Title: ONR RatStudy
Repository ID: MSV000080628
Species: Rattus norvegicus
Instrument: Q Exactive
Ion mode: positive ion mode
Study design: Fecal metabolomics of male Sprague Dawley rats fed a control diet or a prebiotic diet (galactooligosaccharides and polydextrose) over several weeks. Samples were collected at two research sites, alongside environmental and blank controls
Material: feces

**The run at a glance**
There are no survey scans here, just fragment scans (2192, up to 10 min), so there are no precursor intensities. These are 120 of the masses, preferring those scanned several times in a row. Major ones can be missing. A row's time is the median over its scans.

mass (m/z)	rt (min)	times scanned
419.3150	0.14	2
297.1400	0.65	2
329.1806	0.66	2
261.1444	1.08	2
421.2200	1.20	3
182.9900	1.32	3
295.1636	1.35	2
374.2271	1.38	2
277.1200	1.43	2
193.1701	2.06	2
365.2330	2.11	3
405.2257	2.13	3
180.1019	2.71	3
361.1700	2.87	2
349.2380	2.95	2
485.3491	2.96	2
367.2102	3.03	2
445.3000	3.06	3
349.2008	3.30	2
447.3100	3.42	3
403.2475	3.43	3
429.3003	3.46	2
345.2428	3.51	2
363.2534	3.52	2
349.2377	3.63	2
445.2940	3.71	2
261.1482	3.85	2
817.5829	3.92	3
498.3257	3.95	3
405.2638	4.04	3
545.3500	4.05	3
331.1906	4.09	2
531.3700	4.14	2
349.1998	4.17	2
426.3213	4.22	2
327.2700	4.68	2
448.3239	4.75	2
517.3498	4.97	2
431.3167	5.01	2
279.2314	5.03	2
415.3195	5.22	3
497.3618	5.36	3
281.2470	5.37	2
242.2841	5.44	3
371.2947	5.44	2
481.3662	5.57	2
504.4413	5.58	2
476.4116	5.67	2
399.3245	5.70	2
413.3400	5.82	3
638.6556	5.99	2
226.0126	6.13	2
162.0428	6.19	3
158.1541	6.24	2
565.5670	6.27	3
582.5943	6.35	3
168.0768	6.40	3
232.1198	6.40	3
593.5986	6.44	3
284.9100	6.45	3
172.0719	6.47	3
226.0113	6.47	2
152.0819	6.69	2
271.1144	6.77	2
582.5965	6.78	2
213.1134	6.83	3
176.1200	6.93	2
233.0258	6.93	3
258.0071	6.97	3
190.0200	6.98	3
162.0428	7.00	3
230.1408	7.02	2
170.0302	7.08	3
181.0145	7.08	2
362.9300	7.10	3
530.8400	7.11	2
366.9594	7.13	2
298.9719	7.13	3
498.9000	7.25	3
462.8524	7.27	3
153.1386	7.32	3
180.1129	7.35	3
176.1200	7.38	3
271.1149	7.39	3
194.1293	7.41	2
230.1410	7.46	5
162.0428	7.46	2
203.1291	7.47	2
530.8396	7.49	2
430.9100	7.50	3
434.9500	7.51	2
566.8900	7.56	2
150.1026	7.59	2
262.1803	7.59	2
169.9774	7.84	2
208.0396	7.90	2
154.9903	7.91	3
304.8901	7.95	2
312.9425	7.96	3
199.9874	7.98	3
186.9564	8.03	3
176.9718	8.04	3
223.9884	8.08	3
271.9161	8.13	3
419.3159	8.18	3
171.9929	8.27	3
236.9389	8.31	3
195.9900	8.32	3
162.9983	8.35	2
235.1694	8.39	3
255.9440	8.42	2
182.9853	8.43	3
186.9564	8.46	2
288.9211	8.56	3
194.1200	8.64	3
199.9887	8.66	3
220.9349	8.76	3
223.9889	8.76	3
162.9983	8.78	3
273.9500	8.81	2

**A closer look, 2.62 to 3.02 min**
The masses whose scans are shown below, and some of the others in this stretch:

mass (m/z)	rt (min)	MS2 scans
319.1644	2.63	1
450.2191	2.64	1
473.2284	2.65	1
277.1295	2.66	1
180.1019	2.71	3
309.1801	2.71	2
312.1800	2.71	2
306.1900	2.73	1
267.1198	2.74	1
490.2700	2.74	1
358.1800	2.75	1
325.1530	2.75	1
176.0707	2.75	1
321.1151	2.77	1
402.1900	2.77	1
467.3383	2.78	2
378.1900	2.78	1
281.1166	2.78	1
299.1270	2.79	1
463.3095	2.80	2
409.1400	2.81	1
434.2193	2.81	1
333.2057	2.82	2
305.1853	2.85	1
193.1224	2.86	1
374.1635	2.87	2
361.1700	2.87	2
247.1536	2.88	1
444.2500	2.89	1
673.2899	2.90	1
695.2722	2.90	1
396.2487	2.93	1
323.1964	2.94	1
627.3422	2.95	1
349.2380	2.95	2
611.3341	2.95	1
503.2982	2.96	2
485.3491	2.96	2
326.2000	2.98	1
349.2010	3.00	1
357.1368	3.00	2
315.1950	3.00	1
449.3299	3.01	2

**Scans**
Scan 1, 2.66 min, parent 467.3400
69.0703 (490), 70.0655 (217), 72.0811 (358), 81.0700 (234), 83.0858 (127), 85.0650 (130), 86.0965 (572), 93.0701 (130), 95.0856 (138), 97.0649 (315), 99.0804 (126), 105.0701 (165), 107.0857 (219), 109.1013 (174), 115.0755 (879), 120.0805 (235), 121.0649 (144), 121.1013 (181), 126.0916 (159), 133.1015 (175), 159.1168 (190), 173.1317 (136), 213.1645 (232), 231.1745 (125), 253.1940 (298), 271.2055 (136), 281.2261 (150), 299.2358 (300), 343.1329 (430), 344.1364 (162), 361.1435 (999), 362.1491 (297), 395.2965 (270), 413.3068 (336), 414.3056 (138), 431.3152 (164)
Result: Losses from the precursor: 3 H2O to 413.3068. Fragments with one fitting formula: 159.1168 C12H15+, 133.1015 C10H13+, 121.1013 C9H13+, 120.0805 C8H10N+, 109.1013 C8H13+, 107.0857 C8H11+, 105.0701 C8H9+, 95.0856 C7H11+, 93.0701 C7H9+, 86.0965 C5H12N+, 83.0858 C6H11+, 81.0700 C6H9+, 72.0811 C4H10N+, 70.0655 C4H8N+, 69.0703 C5H9+. No formula scored well. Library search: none.

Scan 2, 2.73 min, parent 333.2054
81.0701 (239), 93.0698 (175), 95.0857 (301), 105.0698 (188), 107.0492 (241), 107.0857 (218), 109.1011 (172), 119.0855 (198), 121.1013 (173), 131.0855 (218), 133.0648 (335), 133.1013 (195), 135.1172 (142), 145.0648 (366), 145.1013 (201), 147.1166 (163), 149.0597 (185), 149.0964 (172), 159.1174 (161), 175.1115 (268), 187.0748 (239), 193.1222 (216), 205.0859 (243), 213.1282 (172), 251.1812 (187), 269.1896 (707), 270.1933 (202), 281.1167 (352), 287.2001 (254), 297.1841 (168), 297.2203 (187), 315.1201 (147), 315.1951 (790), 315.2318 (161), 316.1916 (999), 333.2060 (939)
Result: Ion C20H29O4+, likely [M+H]+ of C20H28O4; structure open.
Candidates for C20H28O4 [M+H]+, with the chance of each: Marrubiin, CC1CC2OC(=O)C3(C)CCCC(C)(C23)C1(O)CCc1ccoc1 0.18 | something else 0.82
Assigned peaks: 333.2060 = precursor | 315.1951 = C20H27O3+ loss of H2O | 297.1841 = C20H25O2+ loss of 2 H2O | 287.2001 = C19H27O2+ loss of CH2O2 | 269.1896 = C19H25O+ loss of CH2O2 + H2O | 251.1812 = C19H23+ | 213.1282 = C15H17O+ loss of C5H12O3 | 205.0859 = C12H13O3+ loss of C8H16O | 193.1222 = C12H17O2+ loss of C8H12O2 | 187.0748 = C12H11O2+ loss of C8H18O2 | 175.1115 = C12H15O+ loss of C8H14O3 | 159.1174 = C12H15+ loss of C8H14O4 | 149.0964 = C10H13O+ loss of C10H16O3 | 149.0597 = C9H9O2+ loss of C11H20O2 | 147.1166 = C11H15+ loss of C9H14O4 | 145.1013 = C11H13+ loss of C9H16O4 | 145.0648 = C10H9O+ loss of C10H20O3 | 135.1172 = C10H15+ loss of C10H14O4 | 133.1013 = C10H13+ | 133.0648 = C9H9O+ | 131.0855 = C10H11+ | 121.1013 = C9H13+ | 119.0855 = C9H11+ | 109.1011 = C8H13+ | 107.0857 = C8H11+ | 107.0492 = C7H7O+ | 105.0698 = C8H9+ | 95.0857 = C7H11+ | 93.0698 = C7H9+ | 81.0701 = C6H9+

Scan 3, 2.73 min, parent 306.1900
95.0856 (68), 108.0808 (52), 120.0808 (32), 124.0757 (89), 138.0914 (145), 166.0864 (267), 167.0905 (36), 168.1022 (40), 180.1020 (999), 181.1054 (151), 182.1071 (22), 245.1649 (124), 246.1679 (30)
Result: Fragments with one fitting formula: 108.0808 C7H10N+, 95.0856 C7H11+. No formula scored well. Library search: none.

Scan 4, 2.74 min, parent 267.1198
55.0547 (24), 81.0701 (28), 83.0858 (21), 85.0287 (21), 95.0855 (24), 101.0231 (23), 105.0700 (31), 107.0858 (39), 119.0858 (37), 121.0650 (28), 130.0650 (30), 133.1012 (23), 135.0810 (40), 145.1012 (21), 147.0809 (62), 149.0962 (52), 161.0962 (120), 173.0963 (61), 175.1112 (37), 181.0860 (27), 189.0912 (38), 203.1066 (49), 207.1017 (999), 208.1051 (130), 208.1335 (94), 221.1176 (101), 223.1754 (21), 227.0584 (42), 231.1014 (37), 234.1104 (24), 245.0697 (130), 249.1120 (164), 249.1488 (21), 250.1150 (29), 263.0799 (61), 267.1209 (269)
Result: Ion formula probably C12H20NaO5+. A better scan would help confirm this.
Assigned peaks: 267.1209 = precursor | 207.1017 = C12H15O3+ | 173.0963 = C12H13O+ | 161.0962 = C11H13O+ | 149.0962 = C10H13O+ | 147.0809 = C10H11O+

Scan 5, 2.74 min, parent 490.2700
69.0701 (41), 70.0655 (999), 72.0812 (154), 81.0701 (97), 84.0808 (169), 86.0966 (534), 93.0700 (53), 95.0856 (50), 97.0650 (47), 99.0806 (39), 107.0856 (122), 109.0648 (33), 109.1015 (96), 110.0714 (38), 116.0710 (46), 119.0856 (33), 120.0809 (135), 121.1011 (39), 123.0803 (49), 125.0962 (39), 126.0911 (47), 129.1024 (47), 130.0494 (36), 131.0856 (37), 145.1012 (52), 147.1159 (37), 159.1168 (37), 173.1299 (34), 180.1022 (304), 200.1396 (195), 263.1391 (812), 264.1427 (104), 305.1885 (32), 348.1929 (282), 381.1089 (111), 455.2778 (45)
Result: Ion C24H36N5O6+, likely [M+H]+ of C24H35N5O6; structure open.
Candidates for C24H35N5O6 [M+H]+, with the chance of each: CCC(C)C(NC(=O)C(N)CC(N)=O)C(=O)N1CCCC1C(=O)NC(Cc1ccccc1)C(=O)O (in silico) 0.17 | something else 0.83
Assigned peaks: 348.1929 = C18H26N3O4+ loss of C6H10N2O2 | 263.1391 = C14H19N2O3+ | 200.1396 = C9H18N3O2+ | 180.1022 = C10H14NO2+ | 145.1012 = C11H13+ | 129.1024 = C6H13N2O+ | 126.0911 = C7H12NO+ | 123.0803 = C8H11O+ | 120.0809 = C8H10N+ | 116.0710 = C5H10NO2+ | 109.1015 = C8H13+ | 107.0856 = C8H11+ | 97.0650 = C6H9O+ | 95.0856 = C7H11+ | 93.0700 = C7H9+ | 86.0966 = C5H12N+ | 84.0808 = C5H10N+ | 81.0701 = C6H9+ | 72.0812 = C4H10N+ | 70.0655 = C4H8N+ | 69.0701 = C5H9+

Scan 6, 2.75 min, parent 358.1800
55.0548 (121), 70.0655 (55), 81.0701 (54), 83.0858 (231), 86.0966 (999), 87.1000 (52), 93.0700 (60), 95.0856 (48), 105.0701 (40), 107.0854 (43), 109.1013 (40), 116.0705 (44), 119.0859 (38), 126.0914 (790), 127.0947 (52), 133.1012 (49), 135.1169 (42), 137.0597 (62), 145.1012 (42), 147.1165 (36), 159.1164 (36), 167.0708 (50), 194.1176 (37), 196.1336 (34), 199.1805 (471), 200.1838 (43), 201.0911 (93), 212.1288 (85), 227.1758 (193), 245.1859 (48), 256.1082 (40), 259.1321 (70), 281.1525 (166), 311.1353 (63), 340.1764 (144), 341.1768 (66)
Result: Fragments with one fitting formula: 93.0700 C7H9+, 86.0966 C5H12N+, 83.0858 C6H11+, 81.0701 C6H9+, 70.0655 C4H8N+, 55.0548 C4H7+. Candidate ion formulas, none certain: C16H28N3O4S+, score 0.20. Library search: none.

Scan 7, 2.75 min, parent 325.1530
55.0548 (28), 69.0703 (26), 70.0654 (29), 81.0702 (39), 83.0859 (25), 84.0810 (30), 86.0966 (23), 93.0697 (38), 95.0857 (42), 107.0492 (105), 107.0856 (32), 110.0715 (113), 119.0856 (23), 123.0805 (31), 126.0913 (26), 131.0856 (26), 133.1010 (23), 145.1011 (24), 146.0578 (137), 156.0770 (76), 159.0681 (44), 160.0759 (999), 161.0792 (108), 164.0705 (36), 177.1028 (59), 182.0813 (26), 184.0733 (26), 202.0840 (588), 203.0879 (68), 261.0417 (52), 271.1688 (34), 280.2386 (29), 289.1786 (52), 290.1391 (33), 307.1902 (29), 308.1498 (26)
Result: Ion formula probably C19H21N2O3+. This spectrum alone may not be enough to confirm it.
Assigned peaks: 177.1028 = C10H13N2O+ loss of C9H8O2 | 160.0759 = C10H10NO+ loss of C9H11NO2 | 107.0492 = C7H7O+ | 95.0857 = C7H11+

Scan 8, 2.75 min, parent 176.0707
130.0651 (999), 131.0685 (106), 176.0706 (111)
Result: [M+H]+ of C10H9NO2, probably Indole-3-acetic acid, O=C(O)Cc1c[nH]c2ccccc12.
Candidates for C10H9NO2 [M+H]+, with the chance of each: Indole-3-acetic acid, O=C(O)Cc1c[nH]c2ccccc12 0.82 | something else 0.18
Assigned peaks: 176.0706 = precursor | 130.0651 = C9H8N+ indolylmethyl (quinolinium)

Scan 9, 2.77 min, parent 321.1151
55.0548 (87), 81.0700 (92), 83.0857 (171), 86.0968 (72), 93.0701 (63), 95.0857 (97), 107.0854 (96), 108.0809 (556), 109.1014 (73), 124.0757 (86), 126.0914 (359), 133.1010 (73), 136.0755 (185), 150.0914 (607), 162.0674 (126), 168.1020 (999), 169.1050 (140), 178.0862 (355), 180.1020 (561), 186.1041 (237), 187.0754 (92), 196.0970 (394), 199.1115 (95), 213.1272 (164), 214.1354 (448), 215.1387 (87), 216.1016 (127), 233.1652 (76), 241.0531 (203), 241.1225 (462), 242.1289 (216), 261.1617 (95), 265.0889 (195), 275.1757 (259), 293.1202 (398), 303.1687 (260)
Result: Losses from the precursor: CO to 293.1202. Fragments with one fitting formula: 133.1010 C10H13+, 109.1014 C8H13+, 108.0809 C7H10N+, 107.0854 C8H11+, 95.0857 C7H11+, 93.0701 C7H9+, 86.0968 C5H12N+, 83.0857 C6H11+, 81.0700 C6H9+, 55.0548 C4H7+. No formula scored well. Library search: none.

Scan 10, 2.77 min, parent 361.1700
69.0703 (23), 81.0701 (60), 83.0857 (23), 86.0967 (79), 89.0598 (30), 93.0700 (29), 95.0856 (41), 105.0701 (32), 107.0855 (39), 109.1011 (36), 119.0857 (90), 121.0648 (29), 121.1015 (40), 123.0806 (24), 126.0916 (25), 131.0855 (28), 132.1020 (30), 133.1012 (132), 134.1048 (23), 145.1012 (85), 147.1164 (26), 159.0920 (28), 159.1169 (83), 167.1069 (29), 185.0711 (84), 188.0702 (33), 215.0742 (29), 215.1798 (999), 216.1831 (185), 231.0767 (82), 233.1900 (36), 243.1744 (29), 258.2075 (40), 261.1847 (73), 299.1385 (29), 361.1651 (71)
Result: Fragments with one fitting formula: 159.1169 C12H15+, 145.1012 C11H13+, 133.1012 C10H13+, 119.0857 C9H11+, 86.0967 C5H12N+, 81.0701 C6H9+. No formula scored well. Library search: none.

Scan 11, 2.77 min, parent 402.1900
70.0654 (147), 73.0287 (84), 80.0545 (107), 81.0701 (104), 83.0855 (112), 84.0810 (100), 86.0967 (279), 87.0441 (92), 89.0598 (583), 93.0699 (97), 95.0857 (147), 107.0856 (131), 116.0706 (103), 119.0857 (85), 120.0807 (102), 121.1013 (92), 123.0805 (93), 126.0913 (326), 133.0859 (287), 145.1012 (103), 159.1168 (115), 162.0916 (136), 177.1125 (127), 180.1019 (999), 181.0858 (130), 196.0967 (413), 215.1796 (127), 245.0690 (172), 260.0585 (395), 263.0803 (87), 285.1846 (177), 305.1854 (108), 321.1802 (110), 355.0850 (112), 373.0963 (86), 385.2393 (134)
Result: Ion formula probably C22H28NO6+. Another ion of the same compound would help confirm this.
Assigned peaks: 285.1846 = C19H25O2+ loss of C3H3NO4 | 245.0690 = C13H11NO4+• | 215.1796 = C16H23+ loss of C6H5NO6 | 196.0967 = C10H14NO3+ | 181.0858 = C10H13O3+ | 180.1019 = C10H14NO2+ | 162.0916 = C10H12NO+ | 159.1168 = C12H15+ | 145.1012 = C11H13+ | 126.0913 = C7H12NO+ | 123.0805 = C8H11O+ | 121.1013 = C9H13+ | 120.0807 = C8H10N+ | 119.0857 = C9H11+ | 116.0706 = C5H10NO2+ | 107.0856 = C8H11+ | 95.0857 = C7H11+ | 93.0699 = C7H9+ | 87.0441 = C4H7O2+ | 86.0967 = C5H12N+ | 84.0810 = C5H10N+ | 83.0855 = C6H11+ | 81.0701 = C6H9+ | 73.0287 = C3H5O2+ | 70.0654 = C4H8N+

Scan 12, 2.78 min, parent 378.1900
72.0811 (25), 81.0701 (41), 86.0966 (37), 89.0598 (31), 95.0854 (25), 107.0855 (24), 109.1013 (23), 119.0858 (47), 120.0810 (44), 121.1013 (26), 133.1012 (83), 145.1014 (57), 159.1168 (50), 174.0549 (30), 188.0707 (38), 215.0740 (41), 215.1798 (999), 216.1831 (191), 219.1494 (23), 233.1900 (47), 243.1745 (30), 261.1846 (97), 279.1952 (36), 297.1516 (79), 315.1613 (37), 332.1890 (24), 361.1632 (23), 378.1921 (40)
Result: Candidate ion formulas, none certain: C20H28NO6+, score 0.61. The first would be C20H24O6 as [M+NH4]+. If C20H28NO6+: fragments: 261.1846 C17H25O2+, 233.1900 C16H25O+, 215.1798 C16H23+, 159.1168 C12H15+, 145.1014 C11H13+, 133.1012 C10H13+, 119.0858 C9H11+, 81.0701 C6H9+. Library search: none.

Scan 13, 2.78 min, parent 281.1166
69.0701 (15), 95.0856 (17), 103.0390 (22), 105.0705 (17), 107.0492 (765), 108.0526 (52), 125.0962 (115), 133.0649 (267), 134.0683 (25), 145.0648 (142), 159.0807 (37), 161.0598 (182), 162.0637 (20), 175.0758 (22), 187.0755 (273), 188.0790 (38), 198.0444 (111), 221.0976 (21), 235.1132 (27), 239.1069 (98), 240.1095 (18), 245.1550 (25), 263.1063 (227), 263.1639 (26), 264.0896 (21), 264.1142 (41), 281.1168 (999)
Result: Ion formula C18H17O3+; adduct and structure open.
Assigned peaks: 281.1168 = precursor | 263.1063 = C18H15O2+ loss of H2O | 239.1069 = C16H15O2+ loss of C2H2O | 187.0755 = C12H11O2+ loss of C6H6O | 161.0598 = C10H9O2+ loss of C8H8O | 159.0807 = C11H11O+ loss of C7H6O2 | 145.0648 = C10H9O+ loss of C8H8O2 | 133.0649 = C9H9O+ loss of C9H8O2 | 107.0492 = C7H7O+ loss of C11H10O2

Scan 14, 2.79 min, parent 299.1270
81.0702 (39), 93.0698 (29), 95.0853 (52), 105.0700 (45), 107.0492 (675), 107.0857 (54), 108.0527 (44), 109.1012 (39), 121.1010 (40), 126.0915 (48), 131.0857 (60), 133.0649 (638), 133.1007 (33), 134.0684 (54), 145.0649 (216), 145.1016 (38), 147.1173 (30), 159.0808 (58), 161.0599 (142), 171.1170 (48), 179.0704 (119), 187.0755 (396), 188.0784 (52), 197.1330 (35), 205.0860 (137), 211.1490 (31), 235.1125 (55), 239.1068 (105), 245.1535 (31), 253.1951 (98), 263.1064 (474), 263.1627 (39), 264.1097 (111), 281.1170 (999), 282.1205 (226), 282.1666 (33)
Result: Formula C18H18O4, ion [M+H]+. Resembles Enterolactone (O=C1OCC(Cc2cccc(O)c2)C1Cc1cccc(O)c1) but not peak for peak; possibly an isomer.
Assigned peaks: 281.1170 = C18H17O3+ loss of H2O | 263.1064 = C18H15O2+ loss of 2 H2O | 239.1068 = C16H15O2+ loss of C2H4O2 | 235.1125 = C17H15O+ loss of CH2O2 + H2O | 205.0860 = C12H13O3+ loss of C6H6O | 187.0755 = C12H11O2+ loss of C6H8O2 | 179.0704 = C10H11O3+ loss of C8H8O | 161.0599 = C10H9O2+ loss of C8H10O2 | 159.0808 = C11H11O+ loss of C7H8O3 | 145.0649 = C10H9O+ loss of C8H10O3 | 133.0649 = C9H9O+ loss of C9H10O3 | 107.0492 = C7H7O+ loss of C11H12O3

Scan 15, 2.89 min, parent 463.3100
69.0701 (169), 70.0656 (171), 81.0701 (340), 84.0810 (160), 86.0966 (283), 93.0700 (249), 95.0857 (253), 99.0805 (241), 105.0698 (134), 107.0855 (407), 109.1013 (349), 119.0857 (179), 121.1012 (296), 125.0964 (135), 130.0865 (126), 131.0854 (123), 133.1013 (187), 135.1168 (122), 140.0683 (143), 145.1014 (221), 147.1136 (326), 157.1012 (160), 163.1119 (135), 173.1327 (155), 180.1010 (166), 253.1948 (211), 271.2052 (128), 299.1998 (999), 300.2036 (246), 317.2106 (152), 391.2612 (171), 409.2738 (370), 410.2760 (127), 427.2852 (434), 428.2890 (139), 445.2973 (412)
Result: Fragments with one fitting formula: 173.1327 C13H17+, 157.1012 C12H13+, 145.1014 C11H13+, 135.1168 C10H15+, 133.1013 C10H13+, 131.0854 C10H11+, 121.1012 C9H13+, 119.0857 C9H11+, 109.1013 C8H13+, 107.0855 C8H11+, 105.0698 C8H9+, 95.0857 C7H11+, 93.0700 C7H9+, 86.0966 C5H12N+, 84.0810 C5H10N+, 81.0701 C6H9+, 70.0656 C4H8N+, 69.0701 C5H9+. No formula scored well. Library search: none.

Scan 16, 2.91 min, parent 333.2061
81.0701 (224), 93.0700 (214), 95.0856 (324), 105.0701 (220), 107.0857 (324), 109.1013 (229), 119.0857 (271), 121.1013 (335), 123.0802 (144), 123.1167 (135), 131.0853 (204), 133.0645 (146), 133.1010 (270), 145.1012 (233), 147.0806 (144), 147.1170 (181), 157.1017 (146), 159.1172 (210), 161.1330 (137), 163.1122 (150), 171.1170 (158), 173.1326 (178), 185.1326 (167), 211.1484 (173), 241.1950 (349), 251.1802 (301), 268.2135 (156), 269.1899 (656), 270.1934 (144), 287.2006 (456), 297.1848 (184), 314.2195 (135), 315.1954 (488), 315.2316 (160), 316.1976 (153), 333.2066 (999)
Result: Level 3: related to the [M+H-H2O]+ ion of 12,15-dihydroxy-7-methyl-8-oxabicyclo[11.3.0]hexadeca-2,10-dien-9-one, CC1CCCC=CC2CC(O)CC2C(O)C=CC(=O)O1, with +C4H6O (+70.0419 Da). Ion formula C20H29O4+. Treat the relationship as a lead only.
Assigned peaks: 333.2066 = precursor | 315.1954 = C20H27O3+ loss of H2O | 297.1848 = C20H25O2+ loss of 2 H2O | 287.2006 = C19H27O2+ loss of CH2O2 | 269.1899 = C19H25O+ loss of CH2O2 + H2O | 185.1326 = C14H17+ loss of C6H12O4 | 173.1326 = C13H17+ loss of C7H12O4 | 171.1170 = C13H15+ loss of C7H14O4 | 163.1122 = C11H15O+ loss of C9H14O3 | 161.1330 = C12H17+ loss of C8H12O4 | 159.1172 = C12H15+ loss of C8H14O4 | 157.1017 = C12H13+ loss of C8H16O4 | 147.1170 = C11H15+ loss of C9H14O4 | 147.0806 = C10H11O+ loss of C10H18O3 | 145.1012 = C11H13+ loss of C9H16O4 | 133.1010 = C10H13+ | 133.0645 = C9H9O+ | 131.0853 = C10H11+ | 123.1167 = C9H15+ | 121.1013 = C9H13+ | 119.0857 = C9H11+ | 109.1013 = C8H13+ | 107.0857 = C8H11+ | 105.0701 = C8H9+ | 95.0856 = C7H11+ | 93.0700 = C7H9+ | 81.0701 = C6H9+

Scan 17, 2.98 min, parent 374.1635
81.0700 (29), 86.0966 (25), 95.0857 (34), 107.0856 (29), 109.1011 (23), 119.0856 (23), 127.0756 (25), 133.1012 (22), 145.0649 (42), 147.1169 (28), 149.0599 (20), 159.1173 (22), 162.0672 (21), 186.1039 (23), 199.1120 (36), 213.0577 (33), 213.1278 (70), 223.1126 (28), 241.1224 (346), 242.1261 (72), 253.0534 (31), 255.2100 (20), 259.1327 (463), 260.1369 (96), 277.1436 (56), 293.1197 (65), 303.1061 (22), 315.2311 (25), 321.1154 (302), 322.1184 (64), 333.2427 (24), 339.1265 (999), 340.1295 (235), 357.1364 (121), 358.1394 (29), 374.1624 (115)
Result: Ion C17H28NO6S+, likely [M+NH4]+ of C17H24O6S; structure open.
Assigned peaks: 374.1624 = precursor | 357.1364 = C17H25O6S+ loss of NH3 | 339.1265 = C17H23O5S+ loss of H2O + NH3 | 321.1154 = C17H21O4S+ loss of 2 H2O + NH3 | 293.1197 = C16H21O3S+ | 277.1436 = C16H21O4+ | 259.1327 = C16H19O3+ | 241.1224 = C16H17O2+ | 213.1278 = C15H17O+ | 145.0649 = C10H9O+

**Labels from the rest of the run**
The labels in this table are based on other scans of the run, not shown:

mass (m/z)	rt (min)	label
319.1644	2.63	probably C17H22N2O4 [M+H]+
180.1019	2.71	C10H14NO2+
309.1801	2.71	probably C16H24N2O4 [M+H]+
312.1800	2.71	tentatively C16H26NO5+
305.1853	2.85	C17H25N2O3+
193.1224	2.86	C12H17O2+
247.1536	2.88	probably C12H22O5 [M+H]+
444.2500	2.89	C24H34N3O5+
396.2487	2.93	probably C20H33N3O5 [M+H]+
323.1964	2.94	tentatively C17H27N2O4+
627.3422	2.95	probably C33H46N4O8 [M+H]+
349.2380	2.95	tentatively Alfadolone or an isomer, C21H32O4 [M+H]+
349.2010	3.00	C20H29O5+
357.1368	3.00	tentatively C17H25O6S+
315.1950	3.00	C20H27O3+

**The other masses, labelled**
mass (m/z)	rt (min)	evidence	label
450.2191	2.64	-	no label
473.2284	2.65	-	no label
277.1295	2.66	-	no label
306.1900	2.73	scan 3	no label
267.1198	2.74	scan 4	tentatively C12H20NaO5+
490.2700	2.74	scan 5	probably C24H35N5O6 [M+H]+
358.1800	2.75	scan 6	no label
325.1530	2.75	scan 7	tentatively C19H21N2O3+
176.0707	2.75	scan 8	likely Indole-3-acetic acid, C10H9NO2 [M+H]+
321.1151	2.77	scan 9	no label
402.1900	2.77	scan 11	tentatively C22H28NO6+
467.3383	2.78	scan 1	no label
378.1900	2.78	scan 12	no label
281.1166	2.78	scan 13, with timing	probably [M+H-H2O]+ of the molecule that gives 299.1270 (tentatively Enterolactone or an isomer)
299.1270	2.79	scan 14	tentatively Enterolactone or an isomer, C18H18O4 [M+H]+
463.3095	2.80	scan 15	no label
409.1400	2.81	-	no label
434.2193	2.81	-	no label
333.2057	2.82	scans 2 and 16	probably C20H28O4 [M+H]+
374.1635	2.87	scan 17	probably C17H24O6S [M+NH4]+
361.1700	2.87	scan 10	no label
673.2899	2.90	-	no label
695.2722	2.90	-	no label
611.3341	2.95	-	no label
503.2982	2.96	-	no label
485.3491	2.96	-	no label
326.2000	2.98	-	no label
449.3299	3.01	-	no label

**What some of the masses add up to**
- At 2.79 min, 2 masses probably come from one molecule, tentatively Enterolactone or an isomer (C18H18O4): 299.1270 [M+H]+ and 281.1166 [M+H-H2O]+.